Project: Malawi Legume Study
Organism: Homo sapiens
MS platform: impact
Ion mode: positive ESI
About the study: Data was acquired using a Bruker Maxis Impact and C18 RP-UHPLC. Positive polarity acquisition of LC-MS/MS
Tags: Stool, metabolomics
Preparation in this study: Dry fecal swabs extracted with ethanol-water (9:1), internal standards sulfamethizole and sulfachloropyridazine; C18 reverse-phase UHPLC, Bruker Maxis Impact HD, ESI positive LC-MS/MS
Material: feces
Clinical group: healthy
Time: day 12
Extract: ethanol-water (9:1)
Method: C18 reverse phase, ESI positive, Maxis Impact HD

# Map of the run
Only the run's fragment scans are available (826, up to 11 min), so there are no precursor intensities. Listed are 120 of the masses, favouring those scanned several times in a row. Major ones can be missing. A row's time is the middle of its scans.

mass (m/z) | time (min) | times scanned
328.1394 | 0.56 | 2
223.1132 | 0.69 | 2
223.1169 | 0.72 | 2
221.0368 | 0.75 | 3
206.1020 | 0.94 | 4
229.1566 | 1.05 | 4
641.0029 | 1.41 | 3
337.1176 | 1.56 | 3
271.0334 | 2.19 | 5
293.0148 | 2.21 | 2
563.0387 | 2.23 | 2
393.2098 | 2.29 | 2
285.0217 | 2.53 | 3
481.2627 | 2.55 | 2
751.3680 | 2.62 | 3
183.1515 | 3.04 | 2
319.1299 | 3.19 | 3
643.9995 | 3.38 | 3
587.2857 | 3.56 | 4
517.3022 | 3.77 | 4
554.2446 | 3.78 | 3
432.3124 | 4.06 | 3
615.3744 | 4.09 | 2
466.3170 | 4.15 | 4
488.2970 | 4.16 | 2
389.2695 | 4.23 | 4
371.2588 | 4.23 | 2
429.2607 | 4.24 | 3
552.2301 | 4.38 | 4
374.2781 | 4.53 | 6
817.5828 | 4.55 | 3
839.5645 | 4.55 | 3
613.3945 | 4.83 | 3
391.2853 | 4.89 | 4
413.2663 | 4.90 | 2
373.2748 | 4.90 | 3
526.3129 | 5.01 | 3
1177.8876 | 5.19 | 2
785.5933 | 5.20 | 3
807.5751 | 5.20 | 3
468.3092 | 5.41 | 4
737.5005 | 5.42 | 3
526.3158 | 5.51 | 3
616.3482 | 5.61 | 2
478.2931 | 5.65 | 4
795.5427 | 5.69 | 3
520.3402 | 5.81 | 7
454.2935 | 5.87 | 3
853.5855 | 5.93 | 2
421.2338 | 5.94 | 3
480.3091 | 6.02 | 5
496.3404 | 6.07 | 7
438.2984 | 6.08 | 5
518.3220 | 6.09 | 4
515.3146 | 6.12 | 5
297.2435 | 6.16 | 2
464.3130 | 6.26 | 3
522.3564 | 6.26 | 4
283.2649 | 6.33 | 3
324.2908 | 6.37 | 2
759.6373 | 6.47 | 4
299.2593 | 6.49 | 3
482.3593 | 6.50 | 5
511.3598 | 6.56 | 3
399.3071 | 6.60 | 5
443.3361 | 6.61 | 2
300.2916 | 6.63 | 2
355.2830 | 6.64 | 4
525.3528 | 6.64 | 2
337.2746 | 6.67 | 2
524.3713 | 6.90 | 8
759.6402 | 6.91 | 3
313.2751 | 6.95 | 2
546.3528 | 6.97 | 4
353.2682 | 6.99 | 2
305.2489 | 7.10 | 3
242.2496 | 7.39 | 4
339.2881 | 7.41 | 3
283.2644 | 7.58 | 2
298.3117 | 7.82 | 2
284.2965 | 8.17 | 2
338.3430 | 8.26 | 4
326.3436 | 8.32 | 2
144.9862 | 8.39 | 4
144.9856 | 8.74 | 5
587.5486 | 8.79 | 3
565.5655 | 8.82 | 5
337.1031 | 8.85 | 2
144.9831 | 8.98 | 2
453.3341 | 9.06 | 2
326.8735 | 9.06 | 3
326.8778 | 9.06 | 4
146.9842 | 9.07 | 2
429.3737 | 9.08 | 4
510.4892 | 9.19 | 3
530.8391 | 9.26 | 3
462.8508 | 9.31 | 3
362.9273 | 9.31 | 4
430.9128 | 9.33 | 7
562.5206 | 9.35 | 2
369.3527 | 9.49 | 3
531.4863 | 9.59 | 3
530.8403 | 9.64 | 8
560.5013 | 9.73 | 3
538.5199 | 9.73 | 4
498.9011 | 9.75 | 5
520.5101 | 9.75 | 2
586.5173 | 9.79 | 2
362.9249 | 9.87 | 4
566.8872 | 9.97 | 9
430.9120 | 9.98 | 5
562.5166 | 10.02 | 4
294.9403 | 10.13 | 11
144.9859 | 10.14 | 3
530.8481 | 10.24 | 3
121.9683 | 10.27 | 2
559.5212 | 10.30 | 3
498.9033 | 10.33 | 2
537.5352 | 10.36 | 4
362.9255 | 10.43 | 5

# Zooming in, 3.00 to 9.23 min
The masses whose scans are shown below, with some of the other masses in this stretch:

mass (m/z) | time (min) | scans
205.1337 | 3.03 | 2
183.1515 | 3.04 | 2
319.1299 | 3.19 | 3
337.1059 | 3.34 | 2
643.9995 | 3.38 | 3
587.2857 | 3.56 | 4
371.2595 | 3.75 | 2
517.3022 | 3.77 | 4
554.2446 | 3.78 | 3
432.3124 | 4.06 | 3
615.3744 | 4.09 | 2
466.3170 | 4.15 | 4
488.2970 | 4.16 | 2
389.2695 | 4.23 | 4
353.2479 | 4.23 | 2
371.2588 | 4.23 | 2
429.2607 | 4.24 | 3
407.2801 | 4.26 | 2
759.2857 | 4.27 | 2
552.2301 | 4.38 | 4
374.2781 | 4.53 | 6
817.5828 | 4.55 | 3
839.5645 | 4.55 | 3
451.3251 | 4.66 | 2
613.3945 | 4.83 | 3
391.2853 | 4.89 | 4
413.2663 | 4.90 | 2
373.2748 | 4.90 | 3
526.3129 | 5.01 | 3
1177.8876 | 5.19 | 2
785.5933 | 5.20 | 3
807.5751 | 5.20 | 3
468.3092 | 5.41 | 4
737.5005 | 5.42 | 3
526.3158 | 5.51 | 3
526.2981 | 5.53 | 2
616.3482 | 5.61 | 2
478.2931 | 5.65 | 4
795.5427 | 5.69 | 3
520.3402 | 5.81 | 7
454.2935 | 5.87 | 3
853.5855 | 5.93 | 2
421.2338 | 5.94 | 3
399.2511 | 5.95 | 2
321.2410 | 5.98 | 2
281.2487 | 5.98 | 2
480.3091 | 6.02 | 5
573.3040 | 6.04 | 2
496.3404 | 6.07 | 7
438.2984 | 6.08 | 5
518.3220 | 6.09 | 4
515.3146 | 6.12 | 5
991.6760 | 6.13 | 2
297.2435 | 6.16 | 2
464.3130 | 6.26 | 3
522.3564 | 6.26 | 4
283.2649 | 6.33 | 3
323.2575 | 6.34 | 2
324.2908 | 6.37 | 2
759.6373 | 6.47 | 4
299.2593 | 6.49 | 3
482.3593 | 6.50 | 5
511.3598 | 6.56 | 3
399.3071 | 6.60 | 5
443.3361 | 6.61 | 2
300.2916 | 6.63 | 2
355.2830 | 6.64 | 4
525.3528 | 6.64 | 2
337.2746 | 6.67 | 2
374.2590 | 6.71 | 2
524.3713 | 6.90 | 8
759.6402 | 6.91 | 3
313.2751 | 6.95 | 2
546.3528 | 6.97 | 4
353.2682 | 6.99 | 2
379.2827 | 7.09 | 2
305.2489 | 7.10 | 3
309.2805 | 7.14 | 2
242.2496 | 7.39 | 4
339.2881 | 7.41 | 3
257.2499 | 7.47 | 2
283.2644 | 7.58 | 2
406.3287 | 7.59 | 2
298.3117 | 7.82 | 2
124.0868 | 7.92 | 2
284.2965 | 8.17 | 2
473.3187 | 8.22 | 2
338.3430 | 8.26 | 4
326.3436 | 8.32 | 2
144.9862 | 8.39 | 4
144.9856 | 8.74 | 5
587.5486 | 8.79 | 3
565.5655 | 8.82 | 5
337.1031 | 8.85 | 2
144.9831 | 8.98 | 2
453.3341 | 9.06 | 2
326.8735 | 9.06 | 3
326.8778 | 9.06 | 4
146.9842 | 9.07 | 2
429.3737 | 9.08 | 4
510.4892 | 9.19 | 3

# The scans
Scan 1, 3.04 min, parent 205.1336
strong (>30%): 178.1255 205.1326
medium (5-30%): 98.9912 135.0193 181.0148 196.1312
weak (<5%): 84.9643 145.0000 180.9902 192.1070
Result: Tentative composition C12H17N2O+. This scan alone may not settle the call.

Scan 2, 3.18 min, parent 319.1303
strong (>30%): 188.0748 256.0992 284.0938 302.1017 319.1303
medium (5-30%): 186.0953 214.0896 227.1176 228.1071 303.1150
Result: Tentative composition C16H19N2O5+. This scan alone may not settle the call.

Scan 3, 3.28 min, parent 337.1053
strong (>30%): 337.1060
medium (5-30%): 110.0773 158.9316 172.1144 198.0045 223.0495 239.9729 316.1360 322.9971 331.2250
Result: Tentative composition C18H18NaO5+. This ion alone may not settle the call.

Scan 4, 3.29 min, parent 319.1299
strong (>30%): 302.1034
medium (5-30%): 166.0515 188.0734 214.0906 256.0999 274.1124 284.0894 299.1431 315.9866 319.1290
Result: Tentative composition C16H19N2O5+. This scan alone may not settle the call. Confidence 0.79.
Assigned peaks: m/z 302.1034 C16H16NO5+; m/z 319.1290 C16H19N2O5+ (precursor)

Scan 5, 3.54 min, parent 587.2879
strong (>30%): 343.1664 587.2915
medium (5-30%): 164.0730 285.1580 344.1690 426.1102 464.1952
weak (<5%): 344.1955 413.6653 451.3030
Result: Tentative composition C33H39N4O6+. Confidence 0.88.
Possible structures for C33H38N4O6 [M+H]+ (probability): Phycourobilin, C=CC1=C(C)C(CC2=NC(=Cc3[nH]c(CC4NC(=O)C(C)=C4C=C)c(C)c3CCC(=O)O)C(CCC(=O)O)=C2C)NC1=O, p=10%; other, p=90%
Assigned peaks: m/z 343.1664 C19H23N2O4+; m/z 344.1955 C19H26N3O3+

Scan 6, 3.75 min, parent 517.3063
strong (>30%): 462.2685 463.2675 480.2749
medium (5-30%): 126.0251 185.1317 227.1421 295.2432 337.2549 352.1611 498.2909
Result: Tentative composition C29H45N2O4S+. This scan alone may not settle the call. Confidence 0.69.
Possible structures for C29H44N2O4S [M+H]+ (probability): CC(CCC(=O)NN=Cc1cccs1)C1CCC2C3C(O)CC4CC(O)CCC4(C)C3CC(O)C12C, p=25%; other, p=75%
Assigned peaks: m/z 185.1317 C14H17+; m/z 227.1421 C16H19O+; m/z 462.2685 C26H40NO4S+

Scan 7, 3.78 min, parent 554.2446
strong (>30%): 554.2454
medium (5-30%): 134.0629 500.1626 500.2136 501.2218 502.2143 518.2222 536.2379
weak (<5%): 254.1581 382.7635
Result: Neutral losses: 2 H2O to 518.2222, 3 H2O to 500.2136. Formula candidates: C31H35F3N3OS+, score 0.47.

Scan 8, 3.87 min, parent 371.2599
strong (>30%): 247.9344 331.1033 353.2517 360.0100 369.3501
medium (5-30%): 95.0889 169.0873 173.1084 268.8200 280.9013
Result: Ion formula C24H35O3+; adduct and structure open. This scan alone may not settle the call. Some main peaks are unassigned, so the spectrum may be mixed.

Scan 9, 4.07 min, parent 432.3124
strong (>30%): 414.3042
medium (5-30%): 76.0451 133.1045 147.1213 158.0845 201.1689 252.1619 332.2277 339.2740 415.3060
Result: Ion formula C26H42NO4+; adduct and structure open.

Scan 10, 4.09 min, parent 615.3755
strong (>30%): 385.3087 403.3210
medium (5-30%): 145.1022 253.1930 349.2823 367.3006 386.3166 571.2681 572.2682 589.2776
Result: Tentative composition C32H55O11+.

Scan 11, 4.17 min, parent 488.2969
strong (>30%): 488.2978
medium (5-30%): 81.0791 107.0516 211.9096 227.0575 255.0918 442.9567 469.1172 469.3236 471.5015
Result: Tentative composition C26H43NNaO6+. This scan alone may not settle the call.

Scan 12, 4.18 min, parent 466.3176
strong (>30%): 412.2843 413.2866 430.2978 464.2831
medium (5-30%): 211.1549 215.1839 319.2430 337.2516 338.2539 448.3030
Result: Tentatively glycocholic acid, CC(CCC(=O)NCC(=O)O)C1CCC2C3C(O)CC4CC(O)CCC4(C)C3CC(O)C12C (C26H43NO6, [M+H]+). Confidence 0.65.
Possible structures for C26H43NO6 [M+H]+ (probability): glycocholic acid, CC(CCC(=O)NCC(=O)O)C1CCC2C3C(O)CC4CC(O)CCC4(C)C3CC(O)C12C, p=65%; CC(CCC(=O)NCC(=O)O)C1CCC2C3(O)CCC4CC(O)CCC4(C)C3CC(O)C12C, p=4%; other, p=31%
Assigned peaks: m/z 319.2430 C24H31+; m/z 337.2516 C24H33O+; m/z 338.2539 C16H36NO6+; m/z 412.2843 C26H38NO3+; m/z 430.2978 C26H40NO4+; m/z 448.3030 C26H42NO5+

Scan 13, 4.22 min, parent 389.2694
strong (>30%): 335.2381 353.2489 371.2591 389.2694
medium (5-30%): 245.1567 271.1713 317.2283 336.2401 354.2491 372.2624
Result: [M+H-H2O]+ of C24H38O5, probably 7-Ketodeoxycholic acid, CC(CCC(=O)O)C1CCC2C3C(=O)CC4CC(O)CCC4(C)C3CC(O)C12C. Confidence 0.71.
Possible structures (probability): 7-Ketodeoxycholic acid, CC(CCC(=O)O)C1CCC2C3C(=O)CC4CC(O)CCC4(C)C3CC(O)C12C as [M+H-H2O]+, p=71%; CC(CCC(=O)O)C1CCC2C3=CCC4CC(O)CCC4(C)C3=CC(O)C21C as [M+H]+, p=4%; other, p=25%
Assigned peaks: m/z 271.1713 C18H23O2+; m/z 317.2283 C24H29+; m/z 335.2381 C24H31O+; m/z 353.2489 C24H33O2+; m/z 371.2591 C24H35O3+; m/z 389.2694 C24H37O4+ (precursor)

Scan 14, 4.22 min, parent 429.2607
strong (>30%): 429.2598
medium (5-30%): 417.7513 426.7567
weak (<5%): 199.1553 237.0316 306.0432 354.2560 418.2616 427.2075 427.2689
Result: Elutes with scan 13, and together they fit one molecule, C24H38O5, as [M+H-H2O]+ there and [M+Na]+ here. The ion is then C24H38NaO5+.

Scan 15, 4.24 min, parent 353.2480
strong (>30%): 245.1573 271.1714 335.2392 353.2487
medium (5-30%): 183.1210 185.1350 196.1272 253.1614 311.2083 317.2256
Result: Ion formula C24H33O2+; adduct and structure open. This scan alone may not settle the call.

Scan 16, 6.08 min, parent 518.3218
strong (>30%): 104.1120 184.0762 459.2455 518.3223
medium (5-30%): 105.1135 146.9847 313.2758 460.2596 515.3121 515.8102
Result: Likely the lipid LPC 16:0 (C24H50NO7P, [M+Na]+). Confidence 0.74.
Assigned peaks: m/z 146.9847 C4H4O4P+; m/z 184.0762 C12H10NO+; m/z 313.2758 C19H37O3+; m/z 459.2455 C21H41NaO7P+; m/z 518.3223 C24H50NNaO7P+ (precursor)

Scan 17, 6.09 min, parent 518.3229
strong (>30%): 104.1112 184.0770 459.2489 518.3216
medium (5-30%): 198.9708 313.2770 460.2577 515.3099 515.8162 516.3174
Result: Ion formula C24H50NNaO7P+; adduct and structure open.

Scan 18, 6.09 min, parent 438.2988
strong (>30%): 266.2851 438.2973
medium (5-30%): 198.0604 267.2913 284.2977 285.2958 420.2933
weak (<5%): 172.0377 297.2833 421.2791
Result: A weak lead: LPE O-16:1, C21H44NO6P, [M+H]+. Confidence 0.64.
Assigned peaks: m/z 172.0377 C3H11NO5P+; m/z 266.2851 C18H36N+; m/z 438.2973 C21H45NO6P+ (precursor)

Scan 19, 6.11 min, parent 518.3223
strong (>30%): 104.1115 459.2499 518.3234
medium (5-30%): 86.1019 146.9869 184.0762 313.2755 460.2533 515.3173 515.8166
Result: Ion formula C24H50NNaO7P+; adduct and structure open. This scan alone may not settle the call.

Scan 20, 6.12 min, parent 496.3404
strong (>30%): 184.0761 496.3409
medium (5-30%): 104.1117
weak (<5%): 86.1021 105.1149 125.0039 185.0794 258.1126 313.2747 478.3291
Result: Elutes with scan 16, and the two masses fit one molecule, C24H50NO7P, as [M+Na]+ there and [M+H]+ here. So this ion is probably C24H51NO7P+.
Assigned peaks: m/z 184.0761 C12H10NO+; m/z 478.3291 C24H49NO6P+; m/z 496.3409 C24H51NO7P+ (precursor)

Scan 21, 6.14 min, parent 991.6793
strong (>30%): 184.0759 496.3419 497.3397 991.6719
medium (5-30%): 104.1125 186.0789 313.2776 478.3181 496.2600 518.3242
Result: Elutes with scan 16, and together they fit one molecule, C24H50NO7P, as [M+Na]+ there and [2M+H]+ here. The ion is then C48H101N2O14P2+.
Assigned peaks: m/z 184.0759 C12H10NO+; m/z 991.6719 C48H101N2O14P2+ (precursor)

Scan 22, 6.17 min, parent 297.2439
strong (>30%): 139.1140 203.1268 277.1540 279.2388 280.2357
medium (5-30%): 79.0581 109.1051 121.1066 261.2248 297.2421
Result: Ion formula C18H33O3+; adduct and structure open. This scan alone may not settle the call. Some main peaks are unassigned, so the spectrum may be mixed.

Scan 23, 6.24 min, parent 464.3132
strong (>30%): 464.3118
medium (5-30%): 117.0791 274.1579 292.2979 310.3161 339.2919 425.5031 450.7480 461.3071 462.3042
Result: Ion formula C23H47NO6P+; adduct and structure open. This scan alone may not settle the call.

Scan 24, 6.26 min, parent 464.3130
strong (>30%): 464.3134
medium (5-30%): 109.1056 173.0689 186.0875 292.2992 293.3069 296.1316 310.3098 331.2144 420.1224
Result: Ion formula C23H47NO6P+; adduct and structure open. This scan alone may not settle the call.

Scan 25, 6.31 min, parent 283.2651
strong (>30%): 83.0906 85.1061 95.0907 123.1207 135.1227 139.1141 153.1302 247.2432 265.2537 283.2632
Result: Ion formula C18H35O2+; adduct and structure open. Some main peaks are unassigned, so the spectrum may be mixed.

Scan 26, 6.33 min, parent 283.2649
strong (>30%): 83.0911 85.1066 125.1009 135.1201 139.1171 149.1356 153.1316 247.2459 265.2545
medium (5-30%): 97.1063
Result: Ion formula C18H35O2+; adduct and structure open. This scan alone may not settle the call. Some main peaks are unassigned, so the spectrum may be mixed.

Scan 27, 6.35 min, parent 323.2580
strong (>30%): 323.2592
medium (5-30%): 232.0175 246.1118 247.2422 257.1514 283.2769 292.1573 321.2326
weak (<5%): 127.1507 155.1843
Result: Ion formula C20H35O3+; adduct and structure open. This scan alone may not settle the call.

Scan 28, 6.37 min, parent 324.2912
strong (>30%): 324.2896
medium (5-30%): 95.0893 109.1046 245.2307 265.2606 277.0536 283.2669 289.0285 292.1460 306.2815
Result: Tentative composition C20H38NO2+.

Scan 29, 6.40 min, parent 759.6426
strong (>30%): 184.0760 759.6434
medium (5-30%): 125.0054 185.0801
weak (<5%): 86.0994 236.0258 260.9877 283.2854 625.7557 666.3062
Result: C43H88N2O6P+; most likely C43H87N2O6P as [M+H]+. No structure assigned. Confidence 0.89. Class: Sphingolipids. This scan alone may not settle the call.
Assigned peaks: m/z 184.0760 C12H10NO+; m/z 759.6434 C43H88N2O6P+ (precursor)

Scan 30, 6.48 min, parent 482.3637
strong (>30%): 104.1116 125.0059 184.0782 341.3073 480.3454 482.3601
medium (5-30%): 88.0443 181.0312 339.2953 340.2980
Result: Ion formula C24H53NO6P+; adduct and structure open. This scan alone may not settle the call.

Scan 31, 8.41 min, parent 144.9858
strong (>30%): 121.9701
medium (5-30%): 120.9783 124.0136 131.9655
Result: Likely inorganic or metal-containing ion. This scan alone may not settle the call. Confidence 0.51.

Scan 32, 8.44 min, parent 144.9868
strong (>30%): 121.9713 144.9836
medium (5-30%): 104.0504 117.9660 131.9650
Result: Likely inorganic or metal-containing ion. Confidence 0.80.

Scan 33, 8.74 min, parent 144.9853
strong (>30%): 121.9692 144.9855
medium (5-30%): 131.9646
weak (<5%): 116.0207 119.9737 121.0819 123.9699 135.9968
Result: Tentative composition C5H2N2NaS+. Some main peaks are unassigned, so the spectrum may be mixed.

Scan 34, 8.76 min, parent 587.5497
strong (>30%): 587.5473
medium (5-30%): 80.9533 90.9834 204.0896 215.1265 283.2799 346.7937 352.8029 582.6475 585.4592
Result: Tentative composition C36H72N2NaO2+. This ion alone may not settle the call.

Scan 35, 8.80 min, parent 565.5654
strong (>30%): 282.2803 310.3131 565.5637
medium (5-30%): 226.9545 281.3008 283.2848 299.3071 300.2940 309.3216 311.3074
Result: Tentative composition C36H73N2O2+. Confidence 0.58.
Possible structures for C36H72N2O2 [M+H]+ (probability): N-[2-(hexadecanoylamino)ethyl]octadecanamide, CCCCCCCCCCCCCCCCCC(=O)NCCNC(=O)CCCCCCCCCCCCCCC, p=37%; N-[4-(hexadecanoylamino)butyl]hexadecanamide, CCCCCCCCCCCCCCCC(=O)NCCCCNC(=O)CCCCCCCCCCCCCCC, p=3%; other, p=60%
Assigned peaks: m/z 282.2803 C18H36NO+; m/z 299.3071 C18H39N2O+; m/z 310.3131 C20H40NO+; m/z 311.3074 C19H39N2O+; m/z 565.5637 C36H73N2O2+ (precursor)

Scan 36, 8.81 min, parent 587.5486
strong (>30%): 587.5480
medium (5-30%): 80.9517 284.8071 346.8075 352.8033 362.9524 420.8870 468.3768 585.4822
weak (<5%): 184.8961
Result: Tentative composition C36H72N2NaO2+. This ion alone may not settle the call.

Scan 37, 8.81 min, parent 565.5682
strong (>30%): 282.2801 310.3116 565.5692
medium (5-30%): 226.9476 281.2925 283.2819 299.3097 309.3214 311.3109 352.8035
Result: Tentative composition C36H73N2O2+. Confidence 0.62.
Possible structures for C36H72N2O2 [M+H]+ (probability): N-[2-(hexadecanoylamino)ethyl]octadecanamide, CCCCCCCCCCCCCCCCCC(=O)NCCNC(=O)CCCCCCCCCCCCCCC, p=33%; N-[4-(hexadecanoylamino)butyl]hexadecanamide, CCCCCCCCCCCCCCCC(=O)NCCCCNC(=O)CCCCCCCCCCCCCCC, p=4%; other, p=63%
Assigned peaks: m/z 282.2801 C18H36NO+; m/z 310.3116 C20H40NO+; m/z 565.5692 C36H73N2O2+ (precursor)

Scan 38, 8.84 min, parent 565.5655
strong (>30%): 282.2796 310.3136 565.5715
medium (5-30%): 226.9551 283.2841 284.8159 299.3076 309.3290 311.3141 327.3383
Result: Tentative composition C36H73N2O2+.

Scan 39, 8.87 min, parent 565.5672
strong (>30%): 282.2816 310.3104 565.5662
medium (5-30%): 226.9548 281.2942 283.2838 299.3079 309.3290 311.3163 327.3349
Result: Tentative composition C36H73N2O2+. Confidence 0.76.
Possible structures for C36H72N2O2 [M+H]+ (probability): N-[2-(hexadecanoylamino)ethyl]octadecanamide, CCCCCCCCCCCCCCCCCC(=O)NCCNC(=O)CCCCCCCCCCCCCCC, p=32%; N-[4-(hexadecanoylamino)butyl]hexadecanamide, CCCCCCCCCCCCCCCC(=O)NCCCCNC(=O)CCCCCCCCCCCCCCC, p=12%; other, p=56%
Assigned peaks: m/z 281.2942 C18H37N2+; m/z 282.2816 C18H36NO+; m/z 299.3079 C18H39N2O+; m/z 309.3290 C20H41N2+; m/z 310.3104 C20H40NO+; m/z 327.3349 C20H43N2O+; m/z 565.5662 C36H73N2O2+ (precursor)

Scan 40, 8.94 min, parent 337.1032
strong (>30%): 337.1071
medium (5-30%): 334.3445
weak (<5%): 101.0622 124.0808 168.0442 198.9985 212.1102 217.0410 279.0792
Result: Tentative composition C18H18NaO5+. This scan alone may not settle the call.

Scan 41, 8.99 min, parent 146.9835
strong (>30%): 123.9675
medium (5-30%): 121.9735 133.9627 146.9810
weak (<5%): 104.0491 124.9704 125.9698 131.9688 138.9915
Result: Likely inorganic or metal-containing ion. Confidence 0.80.

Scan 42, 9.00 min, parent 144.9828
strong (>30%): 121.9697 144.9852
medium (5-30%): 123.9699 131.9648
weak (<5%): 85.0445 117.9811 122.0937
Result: Likely inorganic or metal-containing ion. Confidence 0.80.

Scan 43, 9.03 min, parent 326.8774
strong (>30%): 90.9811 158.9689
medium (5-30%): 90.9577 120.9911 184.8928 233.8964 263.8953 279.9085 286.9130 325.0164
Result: Likely salt cluster ion: C2H4O4Cl2F3Na3K+. This scan alone may not settle the call. Confidence 0.95.

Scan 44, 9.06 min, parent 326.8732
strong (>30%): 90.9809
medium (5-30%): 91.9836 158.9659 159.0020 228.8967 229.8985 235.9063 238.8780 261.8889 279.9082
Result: Likely inorganic or metal-containing ion. Confidence 0.80.

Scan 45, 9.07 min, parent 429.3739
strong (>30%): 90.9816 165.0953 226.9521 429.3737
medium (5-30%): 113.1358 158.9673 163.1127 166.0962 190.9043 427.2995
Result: Tentative composition C29H49O2+. Some main peaks are unassigned, so the spectrum may be mixed.

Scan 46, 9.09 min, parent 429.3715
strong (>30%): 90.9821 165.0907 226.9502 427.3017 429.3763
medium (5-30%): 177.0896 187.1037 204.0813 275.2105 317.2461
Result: Ion formula C29H49O2+; adduct and structure open. This scan alone may not settle the call. Some main peaks are unassigned, so the spectrum may be mixed.

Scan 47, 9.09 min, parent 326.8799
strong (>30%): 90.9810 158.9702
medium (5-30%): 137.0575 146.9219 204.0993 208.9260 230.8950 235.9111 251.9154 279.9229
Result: Likely salt cluster ion: C2H4O4Cl2F3Na3K+. This scan alone may not settle the call. Confidence 0.91.

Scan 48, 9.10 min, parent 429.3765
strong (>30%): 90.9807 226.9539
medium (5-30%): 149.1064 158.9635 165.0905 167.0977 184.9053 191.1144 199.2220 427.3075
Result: Ion formula C29H49O2+; adduct and structure open. This scan alone may not settle the call. Some main peaks are unassigned, so the spectrum may be mixed.

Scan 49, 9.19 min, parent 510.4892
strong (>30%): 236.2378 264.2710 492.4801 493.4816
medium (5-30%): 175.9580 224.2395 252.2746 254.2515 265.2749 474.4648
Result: C32H64NO3+; most likely C32H63NO3 as [M+H]+. No structure assigned. This scan alone may not settle the call. Confidence 0.84.
Assigned peaks: m/z 236.2378 C16H30N+; m/z 474.4648 C32H60NO+; m/z 492.4801 C32H62NO2+

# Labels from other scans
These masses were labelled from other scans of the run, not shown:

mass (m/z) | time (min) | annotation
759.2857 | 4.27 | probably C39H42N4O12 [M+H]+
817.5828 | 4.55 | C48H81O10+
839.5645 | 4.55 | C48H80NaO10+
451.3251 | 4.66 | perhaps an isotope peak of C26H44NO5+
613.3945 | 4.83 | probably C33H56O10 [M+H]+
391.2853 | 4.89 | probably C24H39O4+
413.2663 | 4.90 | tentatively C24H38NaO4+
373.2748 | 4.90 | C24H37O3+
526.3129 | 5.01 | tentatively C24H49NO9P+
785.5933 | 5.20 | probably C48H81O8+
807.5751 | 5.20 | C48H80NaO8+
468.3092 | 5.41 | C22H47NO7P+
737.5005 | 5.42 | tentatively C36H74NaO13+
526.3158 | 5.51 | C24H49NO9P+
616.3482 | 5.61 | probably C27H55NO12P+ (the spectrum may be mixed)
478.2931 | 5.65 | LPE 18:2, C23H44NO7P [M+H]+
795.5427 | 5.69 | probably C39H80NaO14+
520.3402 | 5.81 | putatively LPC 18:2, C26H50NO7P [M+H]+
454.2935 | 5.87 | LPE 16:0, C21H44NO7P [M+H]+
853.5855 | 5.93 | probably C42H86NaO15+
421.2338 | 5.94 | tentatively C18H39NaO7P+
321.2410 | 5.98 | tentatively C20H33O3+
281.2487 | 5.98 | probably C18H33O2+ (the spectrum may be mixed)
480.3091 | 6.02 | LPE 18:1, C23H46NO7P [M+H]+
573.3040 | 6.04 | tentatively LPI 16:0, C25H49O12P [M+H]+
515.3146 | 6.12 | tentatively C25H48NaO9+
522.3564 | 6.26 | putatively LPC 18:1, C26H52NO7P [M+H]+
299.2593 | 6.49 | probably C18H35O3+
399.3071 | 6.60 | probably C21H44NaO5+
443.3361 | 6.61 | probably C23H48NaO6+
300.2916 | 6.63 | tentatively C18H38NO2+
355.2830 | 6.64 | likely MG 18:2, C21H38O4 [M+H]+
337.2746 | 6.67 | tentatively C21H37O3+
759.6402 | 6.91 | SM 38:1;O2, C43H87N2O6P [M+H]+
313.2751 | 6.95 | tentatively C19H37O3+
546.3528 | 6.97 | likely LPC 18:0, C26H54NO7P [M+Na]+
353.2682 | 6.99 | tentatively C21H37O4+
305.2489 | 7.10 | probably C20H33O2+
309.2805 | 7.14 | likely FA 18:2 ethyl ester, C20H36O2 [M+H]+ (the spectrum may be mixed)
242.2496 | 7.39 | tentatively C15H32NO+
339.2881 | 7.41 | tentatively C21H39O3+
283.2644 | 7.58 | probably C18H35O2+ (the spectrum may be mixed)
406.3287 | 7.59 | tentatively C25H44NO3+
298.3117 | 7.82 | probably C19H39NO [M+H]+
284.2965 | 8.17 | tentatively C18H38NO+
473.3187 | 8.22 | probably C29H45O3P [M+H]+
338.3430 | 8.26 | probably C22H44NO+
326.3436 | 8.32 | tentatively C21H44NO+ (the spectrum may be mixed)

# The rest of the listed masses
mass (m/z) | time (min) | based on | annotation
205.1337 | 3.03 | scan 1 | tentatively C12H17N2O+
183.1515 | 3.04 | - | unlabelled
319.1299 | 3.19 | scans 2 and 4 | tentatively C16H19N2O5+
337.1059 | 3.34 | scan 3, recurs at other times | tentatively C18H18NaO5+ (perhaps background, or a peak's tail)
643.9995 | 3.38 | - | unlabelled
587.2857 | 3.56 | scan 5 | tentatively C33H39N4O6+
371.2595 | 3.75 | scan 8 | probably C24H35O3+ (the spectrum may be mixed)
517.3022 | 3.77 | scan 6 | tentatively C29H45N2O4S+
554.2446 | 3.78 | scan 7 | unlabelled
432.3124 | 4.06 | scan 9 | probably C26H42NO4+
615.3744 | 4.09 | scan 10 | tentatively C32H55O11+
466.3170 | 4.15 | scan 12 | tentatively glycocholic acid, C26H43NO6 [M+H]+
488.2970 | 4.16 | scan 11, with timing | probably [M+Na]+ of the molecule that gives 466.3170 (tentatively glycocholic acid)
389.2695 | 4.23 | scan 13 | likely 7-Ketodeoxycholic acid, C24H38O5 [M+H-H2O]+
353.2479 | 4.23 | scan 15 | probably C24H33O2+
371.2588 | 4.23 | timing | probably [M+H-2H2O]+ of the molecule that gives 389.2695 (likely 7-Ketodeoxycholic acid)
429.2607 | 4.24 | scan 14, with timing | probably [M+Na]+ of the molecule that gives 389.2695 (likely 7-Ketodeoxycholic acid)
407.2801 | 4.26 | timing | probably [M+H]+ of the molecule that gives 389.2695 (likely 7-Ketodeoxycholic acid)
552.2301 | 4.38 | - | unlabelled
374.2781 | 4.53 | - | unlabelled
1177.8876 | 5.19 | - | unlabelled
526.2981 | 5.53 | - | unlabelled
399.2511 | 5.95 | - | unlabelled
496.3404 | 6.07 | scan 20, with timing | probably [M+H]+ of the molecule that gives 518.3220 (likely LPC 16:0)
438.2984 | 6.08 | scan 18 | tentatively LPE O-16:1, C21H44NO6P [M+H]+
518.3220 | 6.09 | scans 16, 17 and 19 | likely LPC 16:0, C24H50NO7P [M+Na]+
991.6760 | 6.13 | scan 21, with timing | probably [2M+H]+ of the molecule that gives 518.3220 (likely LPC 16:0)
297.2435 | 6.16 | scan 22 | probably C18H33O3+ (the spectrum may be mixed)
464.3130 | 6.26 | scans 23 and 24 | probably C23H47NO6P+
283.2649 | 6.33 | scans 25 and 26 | probably C18H35O2+ (the spectrum may be mixed)
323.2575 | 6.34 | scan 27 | probably C20H35O3+
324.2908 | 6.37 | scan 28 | tentatively C20H38NO2+
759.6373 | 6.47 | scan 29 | probably C43H87N2O6P [M+H]+
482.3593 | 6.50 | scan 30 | probably C24H53NO6P+
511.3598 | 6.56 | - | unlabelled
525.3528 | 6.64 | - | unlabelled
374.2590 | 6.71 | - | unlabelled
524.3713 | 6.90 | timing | probably [M+H]+ of the molecule that gives 546.3528 (likely LPC 18:0)
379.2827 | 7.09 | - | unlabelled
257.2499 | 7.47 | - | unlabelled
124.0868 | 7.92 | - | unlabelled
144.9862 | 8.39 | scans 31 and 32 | probably an inorganic or metal-containing ion
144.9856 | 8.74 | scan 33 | tentatively C5H2N2NaS+ (the spectrum may be mixed)
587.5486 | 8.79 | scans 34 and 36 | tentatively C36H72N2NaO2+
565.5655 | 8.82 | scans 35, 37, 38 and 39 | tentatively C36H73N2O2+
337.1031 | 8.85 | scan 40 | tentatively C18H18NaO5+
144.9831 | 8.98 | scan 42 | probably an inorganic or metal-containing ion
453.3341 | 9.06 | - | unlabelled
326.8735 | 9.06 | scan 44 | probably an inorganic or metal-containing ion
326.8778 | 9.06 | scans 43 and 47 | probably a salt cluster ion
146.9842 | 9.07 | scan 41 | probably an inorganic or metal-containing ion
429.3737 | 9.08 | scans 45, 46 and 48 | tentatively C29H49O2+ (the spectrum may be mixed)
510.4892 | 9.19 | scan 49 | probably C32H63NO3 [M+H]+

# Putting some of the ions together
- At 4.15 min, 2 masses probably come from one molecule, tentatively glycocholic acid (C26H43NO6): 466.3170 [M+H]+ and 488.2970 [M+Na]+.
- At 4.23 min, 4 masses probably come from one molecule, likely 7-Ketodeoxycholic acid (C24H38O5): 389.2695 [M+H-H2O]+, 407.2801 [M+H]+, 429.2607 [M+Na]+ and 371.2588 [M+H-2H2O]+.
- At 6.09 min, 3 masses probably come from one molecule, likely LPC 16:0 (C24H50NO7P): 518.3220 [M+Na]+, 496.3404 [M+H]+ and 991.6760 [2M+H]+.
- At 6.97 min, 2 masses probably come from one molecule, likely LPC 18:0 (C26H54NO7P): 546.3528 [M+Na]+ and 524.3713 [M+H]+.